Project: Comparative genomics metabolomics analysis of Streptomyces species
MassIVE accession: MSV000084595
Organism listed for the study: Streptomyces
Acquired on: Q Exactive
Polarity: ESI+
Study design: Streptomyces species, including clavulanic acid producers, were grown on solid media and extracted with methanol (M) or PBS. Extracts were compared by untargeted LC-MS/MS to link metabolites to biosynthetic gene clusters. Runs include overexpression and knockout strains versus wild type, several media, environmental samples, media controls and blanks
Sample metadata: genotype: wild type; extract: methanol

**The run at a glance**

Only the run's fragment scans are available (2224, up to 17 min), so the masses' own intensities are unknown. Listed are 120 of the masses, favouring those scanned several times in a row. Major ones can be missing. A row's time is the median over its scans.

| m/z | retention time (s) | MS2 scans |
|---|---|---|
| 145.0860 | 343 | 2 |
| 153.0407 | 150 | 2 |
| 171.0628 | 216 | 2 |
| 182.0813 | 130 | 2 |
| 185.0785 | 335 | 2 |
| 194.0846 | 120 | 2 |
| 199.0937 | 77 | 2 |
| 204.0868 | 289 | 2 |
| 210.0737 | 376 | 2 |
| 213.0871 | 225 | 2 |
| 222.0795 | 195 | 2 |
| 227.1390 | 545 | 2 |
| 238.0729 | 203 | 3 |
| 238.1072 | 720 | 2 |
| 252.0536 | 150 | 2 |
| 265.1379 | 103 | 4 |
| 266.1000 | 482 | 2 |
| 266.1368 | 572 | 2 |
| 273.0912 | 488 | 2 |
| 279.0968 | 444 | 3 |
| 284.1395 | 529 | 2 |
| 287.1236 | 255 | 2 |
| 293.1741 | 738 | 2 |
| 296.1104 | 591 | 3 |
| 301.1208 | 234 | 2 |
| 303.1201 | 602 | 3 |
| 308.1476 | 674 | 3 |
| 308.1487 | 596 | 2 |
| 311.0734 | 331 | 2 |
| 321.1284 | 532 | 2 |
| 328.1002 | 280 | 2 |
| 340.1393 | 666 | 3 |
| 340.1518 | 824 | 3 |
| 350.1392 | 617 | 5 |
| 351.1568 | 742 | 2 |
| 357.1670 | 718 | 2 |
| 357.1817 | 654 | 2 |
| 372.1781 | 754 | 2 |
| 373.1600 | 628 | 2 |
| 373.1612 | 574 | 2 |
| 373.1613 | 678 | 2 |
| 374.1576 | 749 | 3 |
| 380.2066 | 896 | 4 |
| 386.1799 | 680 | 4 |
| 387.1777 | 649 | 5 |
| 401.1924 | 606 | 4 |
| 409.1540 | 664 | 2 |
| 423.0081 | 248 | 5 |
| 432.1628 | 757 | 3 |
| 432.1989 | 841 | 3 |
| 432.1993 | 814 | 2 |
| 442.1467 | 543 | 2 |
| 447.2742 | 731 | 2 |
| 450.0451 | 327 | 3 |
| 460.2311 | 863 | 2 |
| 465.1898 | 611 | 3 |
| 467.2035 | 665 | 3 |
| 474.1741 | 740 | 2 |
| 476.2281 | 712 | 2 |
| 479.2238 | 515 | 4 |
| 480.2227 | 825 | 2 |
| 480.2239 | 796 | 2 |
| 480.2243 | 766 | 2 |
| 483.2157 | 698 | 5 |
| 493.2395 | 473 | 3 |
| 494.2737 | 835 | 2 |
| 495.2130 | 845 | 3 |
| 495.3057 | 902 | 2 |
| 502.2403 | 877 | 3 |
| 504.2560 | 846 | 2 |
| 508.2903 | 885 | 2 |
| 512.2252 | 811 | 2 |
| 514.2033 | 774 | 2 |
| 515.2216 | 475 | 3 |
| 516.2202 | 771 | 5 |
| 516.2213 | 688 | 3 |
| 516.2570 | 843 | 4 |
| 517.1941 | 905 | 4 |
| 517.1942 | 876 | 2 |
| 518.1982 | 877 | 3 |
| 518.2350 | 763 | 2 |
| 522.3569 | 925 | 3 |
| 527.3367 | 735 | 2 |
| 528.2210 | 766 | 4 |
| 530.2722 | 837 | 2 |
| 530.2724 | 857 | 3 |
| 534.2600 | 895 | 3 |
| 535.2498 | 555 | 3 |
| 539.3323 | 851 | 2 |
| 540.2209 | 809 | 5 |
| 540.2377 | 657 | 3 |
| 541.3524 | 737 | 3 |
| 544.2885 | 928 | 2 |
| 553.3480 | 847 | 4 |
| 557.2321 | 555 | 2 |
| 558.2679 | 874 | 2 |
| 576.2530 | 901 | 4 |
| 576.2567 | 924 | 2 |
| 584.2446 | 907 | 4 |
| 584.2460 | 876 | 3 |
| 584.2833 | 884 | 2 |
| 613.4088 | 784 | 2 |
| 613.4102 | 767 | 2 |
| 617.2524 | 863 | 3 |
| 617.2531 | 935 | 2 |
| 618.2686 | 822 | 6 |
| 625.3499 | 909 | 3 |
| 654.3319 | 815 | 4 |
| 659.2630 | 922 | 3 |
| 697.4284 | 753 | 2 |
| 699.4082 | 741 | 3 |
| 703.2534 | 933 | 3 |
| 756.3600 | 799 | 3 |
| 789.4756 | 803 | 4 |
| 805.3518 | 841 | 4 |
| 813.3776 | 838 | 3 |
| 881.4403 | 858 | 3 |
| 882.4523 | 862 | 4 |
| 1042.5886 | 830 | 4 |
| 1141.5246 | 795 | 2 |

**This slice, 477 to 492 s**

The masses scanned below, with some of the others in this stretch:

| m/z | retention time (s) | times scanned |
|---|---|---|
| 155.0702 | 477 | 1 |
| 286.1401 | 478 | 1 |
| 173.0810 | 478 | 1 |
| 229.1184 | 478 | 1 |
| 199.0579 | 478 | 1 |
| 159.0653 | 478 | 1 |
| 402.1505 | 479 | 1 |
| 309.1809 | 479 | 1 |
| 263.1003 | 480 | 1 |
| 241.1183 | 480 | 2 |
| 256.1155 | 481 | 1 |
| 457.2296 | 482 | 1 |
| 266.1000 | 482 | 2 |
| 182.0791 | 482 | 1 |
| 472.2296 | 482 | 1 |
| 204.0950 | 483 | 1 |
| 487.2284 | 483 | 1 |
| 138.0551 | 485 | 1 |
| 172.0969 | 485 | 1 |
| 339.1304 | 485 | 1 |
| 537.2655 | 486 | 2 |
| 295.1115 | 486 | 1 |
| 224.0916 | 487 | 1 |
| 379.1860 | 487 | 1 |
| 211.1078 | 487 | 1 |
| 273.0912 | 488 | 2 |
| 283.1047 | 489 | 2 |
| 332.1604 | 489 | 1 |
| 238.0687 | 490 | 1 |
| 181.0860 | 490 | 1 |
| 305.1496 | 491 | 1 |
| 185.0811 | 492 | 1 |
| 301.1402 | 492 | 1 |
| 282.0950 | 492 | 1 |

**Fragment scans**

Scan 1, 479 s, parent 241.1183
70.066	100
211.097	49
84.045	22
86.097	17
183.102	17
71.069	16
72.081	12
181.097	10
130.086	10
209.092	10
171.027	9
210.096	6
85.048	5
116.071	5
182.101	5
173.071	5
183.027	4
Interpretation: Ion C11H17N2O4+, likely [M+H]+ of C11H16N2O4; structure open. Estimated probability 0.81. Class: Carboxylic acids and derivatives.
Peaks:
- 209.092 = C10H13N2O3+ (CH4O lost)
- 183.102 = C10H15O3+ (CH2N2O lost)
- 181.097 = C9H13N2O2+ (C2H4O2 lost)
- 173.071 = C10H9N2O+
- 130.086 = C6H12NO2+
- 116.071 = C5H10NO2+
- 86.097 = C5H12N+
- 84.045 = C4H6NO+
- 72.081 = C4H10N+
- 70.066 = C4H8N+

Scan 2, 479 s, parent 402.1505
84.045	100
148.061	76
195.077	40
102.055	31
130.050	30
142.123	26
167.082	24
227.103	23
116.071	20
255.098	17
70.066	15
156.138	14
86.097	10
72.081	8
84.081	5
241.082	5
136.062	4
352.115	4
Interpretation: Ion C16H24N3O9+, likely [M+H]+ of C16H23N3O9; structure open. Estimated probability 0.81. Class: Carboxylic acids and derivatives.
Peaks:
- 352.115 = C15H18N3O7+
- 255.098 = C11H15N2O5+
- 241.082 = C10H13N2O5+
- 227.103 = C10H15N2O4+
- 195.077 = C9H11N2O3+
- 167.082 = C8H11N2O2+
- 156.138 = C9H18NO+
- 148.061 = C5H10NO4+
- 142.123 = C8H16NO+
- 130.050 = C5H8NO3+
- 116.071 = C5H10NO2+
- 102.055 = C4H8NO2+
- 86.097 = C5H12N+
- 84.081 = C5H10N+
- 84.045 = C4H6NO+
- 72.081 = C4H10N+
- 70.066 = C4H8N+

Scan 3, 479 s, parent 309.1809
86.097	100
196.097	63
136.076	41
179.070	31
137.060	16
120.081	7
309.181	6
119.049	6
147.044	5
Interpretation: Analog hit: Ile-Tyr | CCC(C)C(N)C(=O)NC(Cc1ccc(O)cc1)C(=O)O | [M+H]+ | delta +14.0157 | +CH2. (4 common, 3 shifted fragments) That gives C16H24N2O4 ([M+H]+). Most simply one more CH2 (methylated form or homolog), position undetermined. The formula is firmer than the structure.
Peaks:
- 309.181 = C16H25N2O4+ (precursor)
- 196.097 = C10H14NO3+
- 179.070 = C10H11O3+
- 147.044 = C9H7O2+
- 137.060 = C8H9O2+
- 136.076 = C8H10NO+
- 120.081 = C8H10N+
- 119.049 = C8H7O+
- 86.097 = C5H12N+

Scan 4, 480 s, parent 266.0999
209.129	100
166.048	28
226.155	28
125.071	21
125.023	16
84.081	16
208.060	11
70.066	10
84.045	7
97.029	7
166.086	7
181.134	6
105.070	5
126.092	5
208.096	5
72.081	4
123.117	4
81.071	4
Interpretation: Small ions: 126.092 C7H12NO+, 125.071 C6H9N2O+, 125.023 C6H5O3+, 105.070 C8H9+, 97.029 C5H5O2+, 84.081 C5H10N+, 84.045 C4H6NO+, 70.066 C4H8N+.

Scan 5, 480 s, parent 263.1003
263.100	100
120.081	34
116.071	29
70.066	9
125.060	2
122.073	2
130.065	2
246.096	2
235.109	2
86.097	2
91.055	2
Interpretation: Appears at about the same time as scan 1, and the two masses fit one molecule, C11H16N2O4, as [M+H]+ there and [M+Na]+ here. That would make the ion C11H16N2NaO4+.
Peaks:
- 263.100 = C11H16N2NaO4+ (precursor)
- 130.065 = C9H8N+
- 125.060 = C7H9O2+
- 120.081 = C8H10N+
- 116.071 = C5H10NO2+
- 91.055 = C7H7+
- 86.097 = C5H12N+
- 70.066 = C4H8N+

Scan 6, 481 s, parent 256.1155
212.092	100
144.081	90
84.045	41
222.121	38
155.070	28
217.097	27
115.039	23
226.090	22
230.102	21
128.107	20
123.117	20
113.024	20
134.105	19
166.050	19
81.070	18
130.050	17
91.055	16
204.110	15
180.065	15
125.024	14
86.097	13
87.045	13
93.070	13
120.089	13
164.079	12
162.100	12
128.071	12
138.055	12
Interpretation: Small ions: 144.081 C10H10N+, 130.050 C5H8NO3+, 128.107 C7H14NO+, 128.071 C6H10NO2+, 115.039 C5H7O3+, 93.070 C7H9+, 91.055 C7H7+, 87.045 C4H7O2+, 86.097 C5H12N+, 84.045 C4H6NO+, 81.070 C6H9+.

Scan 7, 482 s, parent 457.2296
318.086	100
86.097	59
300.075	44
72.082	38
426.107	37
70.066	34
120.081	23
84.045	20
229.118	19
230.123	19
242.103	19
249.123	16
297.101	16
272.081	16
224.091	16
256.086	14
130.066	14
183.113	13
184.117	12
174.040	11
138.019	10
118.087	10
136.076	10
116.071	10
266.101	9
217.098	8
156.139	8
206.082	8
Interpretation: Best ion formula, uncertain: C20H33N4O8+. This ion alone may not settle the call. Estimated probability 0.84.
Peaks:
- 297.101 = C17H15NO4+•
- 249.123 = C13H17N2O3+
- 242.103 = C11H16NO5+
- 229.118 = C10H17N2O4+
- 224.091 = C11H14NO4+
- 217.098 = C12H13N2O2+
- 206.082 = C11H12NO3+
- 183.113 = C9H15N2O2+
- 174.040 = C6H8NO5+
- 156.139 = C9H18NO+
- 138.019 = C6H4NO3+
- 136.076 = C8H10NO+
- 130.066 = C9H8N+
- 120.081 = C8H10N+
- 118.087 = C5H12NO2+
- 116.071 = C5H10NO2+
- 86.097 = C5H12N+
- 84.045 = C4H6NO+
- 72.082 = C4H10N+
- 70.066 = C4H8N+

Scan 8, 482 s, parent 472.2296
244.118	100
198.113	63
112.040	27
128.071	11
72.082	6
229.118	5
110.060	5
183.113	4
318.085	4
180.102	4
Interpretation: Small ions: 128.071 C6H10NO2+, 112.040 C5H6NO2+.

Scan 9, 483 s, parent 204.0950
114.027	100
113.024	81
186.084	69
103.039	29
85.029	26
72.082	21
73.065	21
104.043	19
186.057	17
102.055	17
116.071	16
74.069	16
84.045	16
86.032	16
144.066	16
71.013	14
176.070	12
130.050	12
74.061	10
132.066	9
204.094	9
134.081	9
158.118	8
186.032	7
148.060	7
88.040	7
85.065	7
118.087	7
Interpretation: Best ion formula, uncertain: C9H15O5+. The selected precursor is its M+1 isotope peak.

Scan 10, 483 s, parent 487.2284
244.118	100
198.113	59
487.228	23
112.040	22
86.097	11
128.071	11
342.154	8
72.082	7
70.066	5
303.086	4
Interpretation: The ion at 244.118 would be the monomer if this is a proton-bound dimer. Formula candidates: C22H35N2O10+ 0.62. Under C22H35N2O10+: assigned product ions: 244.118 C11H18NO5+, 198.113 C10H16NO3+, 128.071 C6H10NO2+, 112.040 C5H6NO2+, 86.097 C5H12N+, 72.082 C4H10N+, 70.066 C4H8N+.

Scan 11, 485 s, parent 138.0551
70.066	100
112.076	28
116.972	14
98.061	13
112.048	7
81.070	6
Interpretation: The ion is C7H8NO2+. Estimated probability 0.99.

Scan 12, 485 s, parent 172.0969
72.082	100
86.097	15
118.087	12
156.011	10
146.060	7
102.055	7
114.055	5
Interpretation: Ion C8H14NO3+, likely [M+H]+ of C8H13NO3; structure open. Estimated probability 0.79.
Peaks:
- 118.087 = C5H12NO2+ (C3H2O lost)
- 114.055 = C5H8NO2+ (C3H6O lost)
- 102.055 = C4H8NO2+ (C4H6O lost)
- 86.097 = C5H12N+ (C3H2O3 lost)
- 72.082 = C4H10N+
Candidates for C8H13NO3 [M+H]+, with the chance of each:
- 3-methyl-2-(prop-2-enoylamino)butanoic acid, C=CC(=O)NC(C(=O)O)C(C)C, p=17%
- other, p=83%

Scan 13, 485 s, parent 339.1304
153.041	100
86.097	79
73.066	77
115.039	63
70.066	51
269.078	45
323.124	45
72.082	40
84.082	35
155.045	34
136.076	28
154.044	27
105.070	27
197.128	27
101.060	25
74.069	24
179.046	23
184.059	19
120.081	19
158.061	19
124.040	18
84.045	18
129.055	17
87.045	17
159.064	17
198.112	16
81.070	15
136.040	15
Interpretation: Losses from the precursor: C2H8NO4P to 198.112. Small ions: 155.045 C6H7N2O3+, 136.076 C8H10NO+, 129.055 C6H9O3+, 124.040 C6H6NO2+, 120.081 C8H10N+, 115.039 C5H7O3+, 105.070 C8H9+, 101.060 C5H9O2+, 87.045 C4H7O2+, 86.097 C5H12N+, 84.045 C4H6NO+, 81.070 C6H9+, 70.066 C4H8N+.

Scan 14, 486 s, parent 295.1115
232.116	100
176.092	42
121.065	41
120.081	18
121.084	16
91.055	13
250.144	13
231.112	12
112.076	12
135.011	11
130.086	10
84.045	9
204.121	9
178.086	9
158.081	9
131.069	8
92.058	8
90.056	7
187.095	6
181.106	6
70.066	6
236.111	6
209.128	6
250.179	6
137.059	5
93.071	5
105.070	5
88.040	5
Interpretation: Small ions: 158.081 C7H12NO3+, 130.086 C6H12NO2+, 121.065 C8H9O+, 120.081 C8H10N+, 112.076 C6H10NO+, 105.070 C8H9+, 93.071 C7H9+, 91.055 C7H7+, 90.056 C3H8NO2+, 84.045 C4H6NO+.

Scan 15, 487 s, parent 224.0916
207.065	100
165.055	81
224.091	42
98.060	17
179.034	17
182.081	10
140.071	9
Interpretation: Ion C11H14NO4+, likely [M+H]+ of C11H13NO4; structure open. Estimated probability 0.76.
Peaks:
- 224.091 = C11H14NO4+ (precursor)
- 207.065 = C11H11O4+ (NH3 lost)
- 182.081 = C9H12NO3+ (C2H2O lost)
- 179.034 = C9H7O4+ (C2H7N lost)
- 165.055 = C9H9O3+ (C2H5NO lost)
- 140.071 = C7H10NO2+ (C4H4O2 lost)
- 98.060 = C5H8NO+

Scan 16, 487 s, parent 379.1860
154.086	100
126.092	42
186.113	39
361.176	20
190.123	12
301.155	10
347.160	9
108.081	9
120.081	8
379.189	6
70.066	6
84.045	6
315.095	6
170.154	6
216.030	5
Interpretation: Ion C19H27N2O6+, likely [M+H]+ of C19H26N2O6; structure open. Estimated probability 0.80.
Peaks:
- 379.189 = C19H27N2O6+ (precursor)
- 361.176 = C19H25N2O5+ (H2O lost)
- 347.160 = C18H23N2O5+ (CH4O lost)
- 301.155 = C17H21N2O3+ (C2H6O3 lost)
- 190.123 = C12H16NO+
- 186.113 = C9H16NO3+
- 170.154 = C10H20NO+
- 154.086 = C8H12NO2+
- 126.092 = C7H12NO+
- 120.081 = C8H10N+
- 108.081 = C7H10N+
- 84.045 = C4H6NO+
- 70.066 = C4H8N+

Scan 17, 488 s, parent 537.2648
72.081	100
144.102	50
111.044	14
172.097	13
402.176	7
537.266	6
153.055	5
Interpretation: Formula candidates: C23H41N2O12+ 0.61. The first would be C23H40N2O12 as [M+H]+. Under C23H41N2O12+: fragment formulas: 402.176 C18H28NO9+, 172.097 C8H14NO3+, 153.055 C8H9O3+, 144.102 C7H14NO2+, 111.044 C6H7O2+, 72.081 C4H10N+.

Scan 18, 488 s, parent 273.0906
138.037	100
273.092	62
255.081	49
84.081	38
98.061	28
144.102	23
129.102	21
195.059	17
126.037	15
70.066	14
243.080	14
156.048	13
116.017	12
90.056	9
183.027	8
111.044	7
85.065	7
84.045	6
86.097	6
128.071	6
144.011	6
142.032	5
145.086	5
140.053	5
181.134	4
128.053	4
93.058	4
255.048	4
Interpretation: Best ion formula, uncertain: C11H17N2O4S+. Estimated probability 0.65.
Peaks:
- 273.092 = C11H17N2O4S+ (precursor)
- 255.081 = C11H15N2O3S+ (H2O lost)
- 243.080 = C10H15N2O3S+ (CH2O lost)
- 195.059 = C9H11N2OS+ (C2H6O3 lost)
- 181.134 = C10H17N2O+ (CO3S lost)
- 156.048 = C7H10NOS+
- 145.086 = C7H13O3+
- 144.102 = C7H14NO2+
- 144.011 = C5H6NO2S+
- 142.032 = C6H8NOS+
- 140.053 = C7H10NS+
- 138.037 = C7H8NS+
- 129.102 = C6H13N2O+
- 128.071 = C6H10NO2+
- 128.053 = C6H10NS+
- 126.037 = C6H8NS+
- 116.017 = C4H6NOS+
- 111.044 = C6H7O2+
- 98.061 = C5H8NO+
- 90.056 = C3H8NO2+
- 86.097 = C5H12N+
- 85.065 = C5H9O+
- 84.081 = C5H10N+
- 84.045 = C4H6NO+
- 70.066 = C4H8N+

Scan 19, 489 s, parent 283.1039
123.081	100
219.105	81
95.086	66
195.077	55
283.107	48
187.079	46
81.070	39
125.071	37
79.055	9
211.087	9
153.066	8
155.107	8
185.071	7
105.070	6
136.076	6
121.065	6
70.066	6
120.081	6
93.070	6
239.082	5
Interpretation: Best ion formula, uncertain: C11H15N4O5+. A better scan would help confirm this. Estimated probability 0.76.
Peaks:
- 283.107 = C11H15N4O5+ (precursor)
- 195.077 = C9H11N2O3+ (C2H4N2O2 lost)
- 155.107 = C9H15O2+
- 153.066 = C7H9N2O2+
- 136.076 = C8H10NO+
- 125.071 = C6H9N2O+
- 123.081 = C8H11O+
- 121.065 = C8H9O+
- 120.081 = C8H10N+
- 105.070 = C8H9+
- 95.086 = C7H11+
- 93.070 = C7H9+
- 81.070 = C6H9+
- 79.055 = C6H7+
- 70.066 = C4H8N+

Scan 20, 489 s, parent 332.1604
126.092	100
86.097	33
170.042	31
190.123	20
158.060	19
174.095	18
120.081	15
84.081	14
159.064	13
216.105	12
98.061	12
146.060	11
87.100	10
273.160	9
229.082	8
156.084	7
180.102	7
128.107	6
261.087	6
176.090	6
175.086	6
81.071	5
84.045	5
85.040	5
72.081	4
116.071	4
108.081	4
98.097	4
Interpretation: Best ion formula, uncertain: C17H22N3O4+. Estimated probability 0.59.
Peaks:
- 273.160 = C16H21N2O2+ (CHNO2 lost)
- 261.087 = C13H13N2O4+ (C4H9N lost)
- 190.123 = C12H16NO+
- 180.102 = C10H14NO2+
- 175.086 = C10H11N2O+
- 158.060 = C10H8NO+
- 146.060 = C9H8NO+
- 128.107 = C7H14NO+
- 126.092 = C7H12NO+
- 120.081 = C8H10N+
- 116.071 = C5H10NO2+
- 108.081 = C7H10N+
- 98.097 = C6H12N+
- 98.061 = C5H8NO+
- 86.097 = C5H12N+
- 85.040 = C3H5N2O+
- 84.081 = C5H10N+
- 84.045 = C4H6NO+
- 81.071 = C6H9+
- 72.081 = C4H10N+

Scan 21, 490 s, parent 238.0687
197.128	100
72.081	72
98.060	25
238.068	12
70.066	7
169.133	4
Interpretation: Best ion formula, uncertain: C9H13NNaO5+. This ion alone may not settle the call.

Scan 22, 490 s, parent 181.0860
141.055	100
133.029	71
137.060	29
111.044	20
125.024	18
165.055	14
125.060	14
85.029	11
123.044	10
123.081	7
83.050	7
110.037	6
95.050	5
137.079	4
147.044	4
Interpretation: Ion C10H13O3+, likely [M+H]+ of C10H12O3; structure open. Estimated probability 0.76.
Peaks:
- 165.055 = C9H9O3+ (CH4 lost)
- 147.044 = C9H7O2+
- 141.055 = C7H9O3+ (C3H4 lost)
- 137.060 = C8H9O2+ (C2H4O lost)
- 133.029 = C8H5O2+
- 125.060 = C7H9O2+ (C3H4O lost)
- 125.024 = C6H5O3+ (C4H8 lost)
- 123.081 = C8H11O+ (C2H2O2 lost)
- 123.044 = C7H7O2+ (C3H6O lost)
- 111.044 = C6H7O2+ (C4H6O lost)
- 95.050 = C6H7O+ (C4H6O2 lost)
- 85.029 = C4H5O2+ (C6H8O lost)
- 83.050 = C5H7O+ (C5H6O2 lost)
Candidates for C10H12O3 [M+H]+, with the chance of each:
- Coniferyl alcohol, COc1cc(C=CCO)ccc1O, p=11%
- other, p=89%

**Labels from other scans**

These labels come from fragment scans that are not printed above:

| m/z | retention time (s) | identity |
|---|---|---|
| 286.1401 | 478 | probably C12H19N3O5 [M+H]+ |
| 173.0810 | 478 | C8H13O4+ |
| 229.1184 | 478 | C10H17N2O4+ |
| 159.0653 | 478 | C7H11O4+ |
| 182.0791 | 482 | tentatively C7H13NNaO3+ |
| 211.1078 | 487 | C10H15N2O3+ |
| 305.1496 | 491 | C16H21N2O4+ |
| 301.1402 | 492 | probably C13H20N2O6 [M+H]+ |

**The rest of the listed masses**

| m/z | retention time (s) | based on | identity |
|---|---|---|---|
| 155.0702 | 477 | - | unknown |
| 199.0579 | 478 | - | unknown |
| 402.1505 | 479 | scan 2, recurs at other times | probably C16H23N3O9 [M+H]+ (perhaps background, or a peak's tail) |
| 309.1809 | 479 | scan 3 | probably C16H24N2O4 [M+H]+ |
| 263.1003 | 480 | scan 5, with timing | probably [M+Na]+ of the molecule that gives 241.1183 (C11H16N2O4) |
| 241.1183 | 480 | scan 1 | probably C11H16N2O4 [M+H]+ |
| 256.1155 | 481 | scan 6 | unknown |
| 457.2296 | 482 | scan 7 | tentatively C20H33N4O8+ |
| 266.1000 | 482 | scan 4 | unknown |
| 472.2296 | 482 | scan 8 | unknown |
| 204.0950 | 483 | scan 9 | perhaps an isotope peak of C9H15O5+ |
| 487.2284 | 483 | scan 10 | unknown |
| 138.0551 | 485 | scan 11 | C7H8NO2+ |
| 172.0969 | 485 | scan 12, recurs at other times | probably C8H13NO3 [M+H]+ (perhaps background, or a peak's tail) |
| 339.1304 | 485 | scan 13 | unknown |
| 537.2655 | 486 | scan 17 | unknown |
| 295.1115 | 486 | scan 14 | unknown |
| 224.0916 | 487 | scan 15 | probably C11H13NO4 [M+H]+ |
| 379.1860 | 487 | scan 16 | probably C19H26N2O6 [M+H]+ |
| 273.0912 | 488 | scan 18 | tentatively C11H17N2O4S+ |
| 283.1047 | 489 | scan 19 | tentatively C11H15N4O5+ |
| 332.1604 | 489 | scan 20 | tentatively C17H22N3O4+ |
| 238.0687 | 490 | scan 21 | tentatively C9H13NNaO5+ |
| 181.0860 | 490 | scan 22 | probably C10H12O3 [M+H]+ |
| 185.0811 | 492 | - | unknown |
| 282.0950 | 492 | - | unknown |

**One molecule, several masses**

- At 480 s, 2 masses probably come from one molecule, C11H16N2O4: 241.1183 [M+H]+ and 263.1003 [M+Na]+.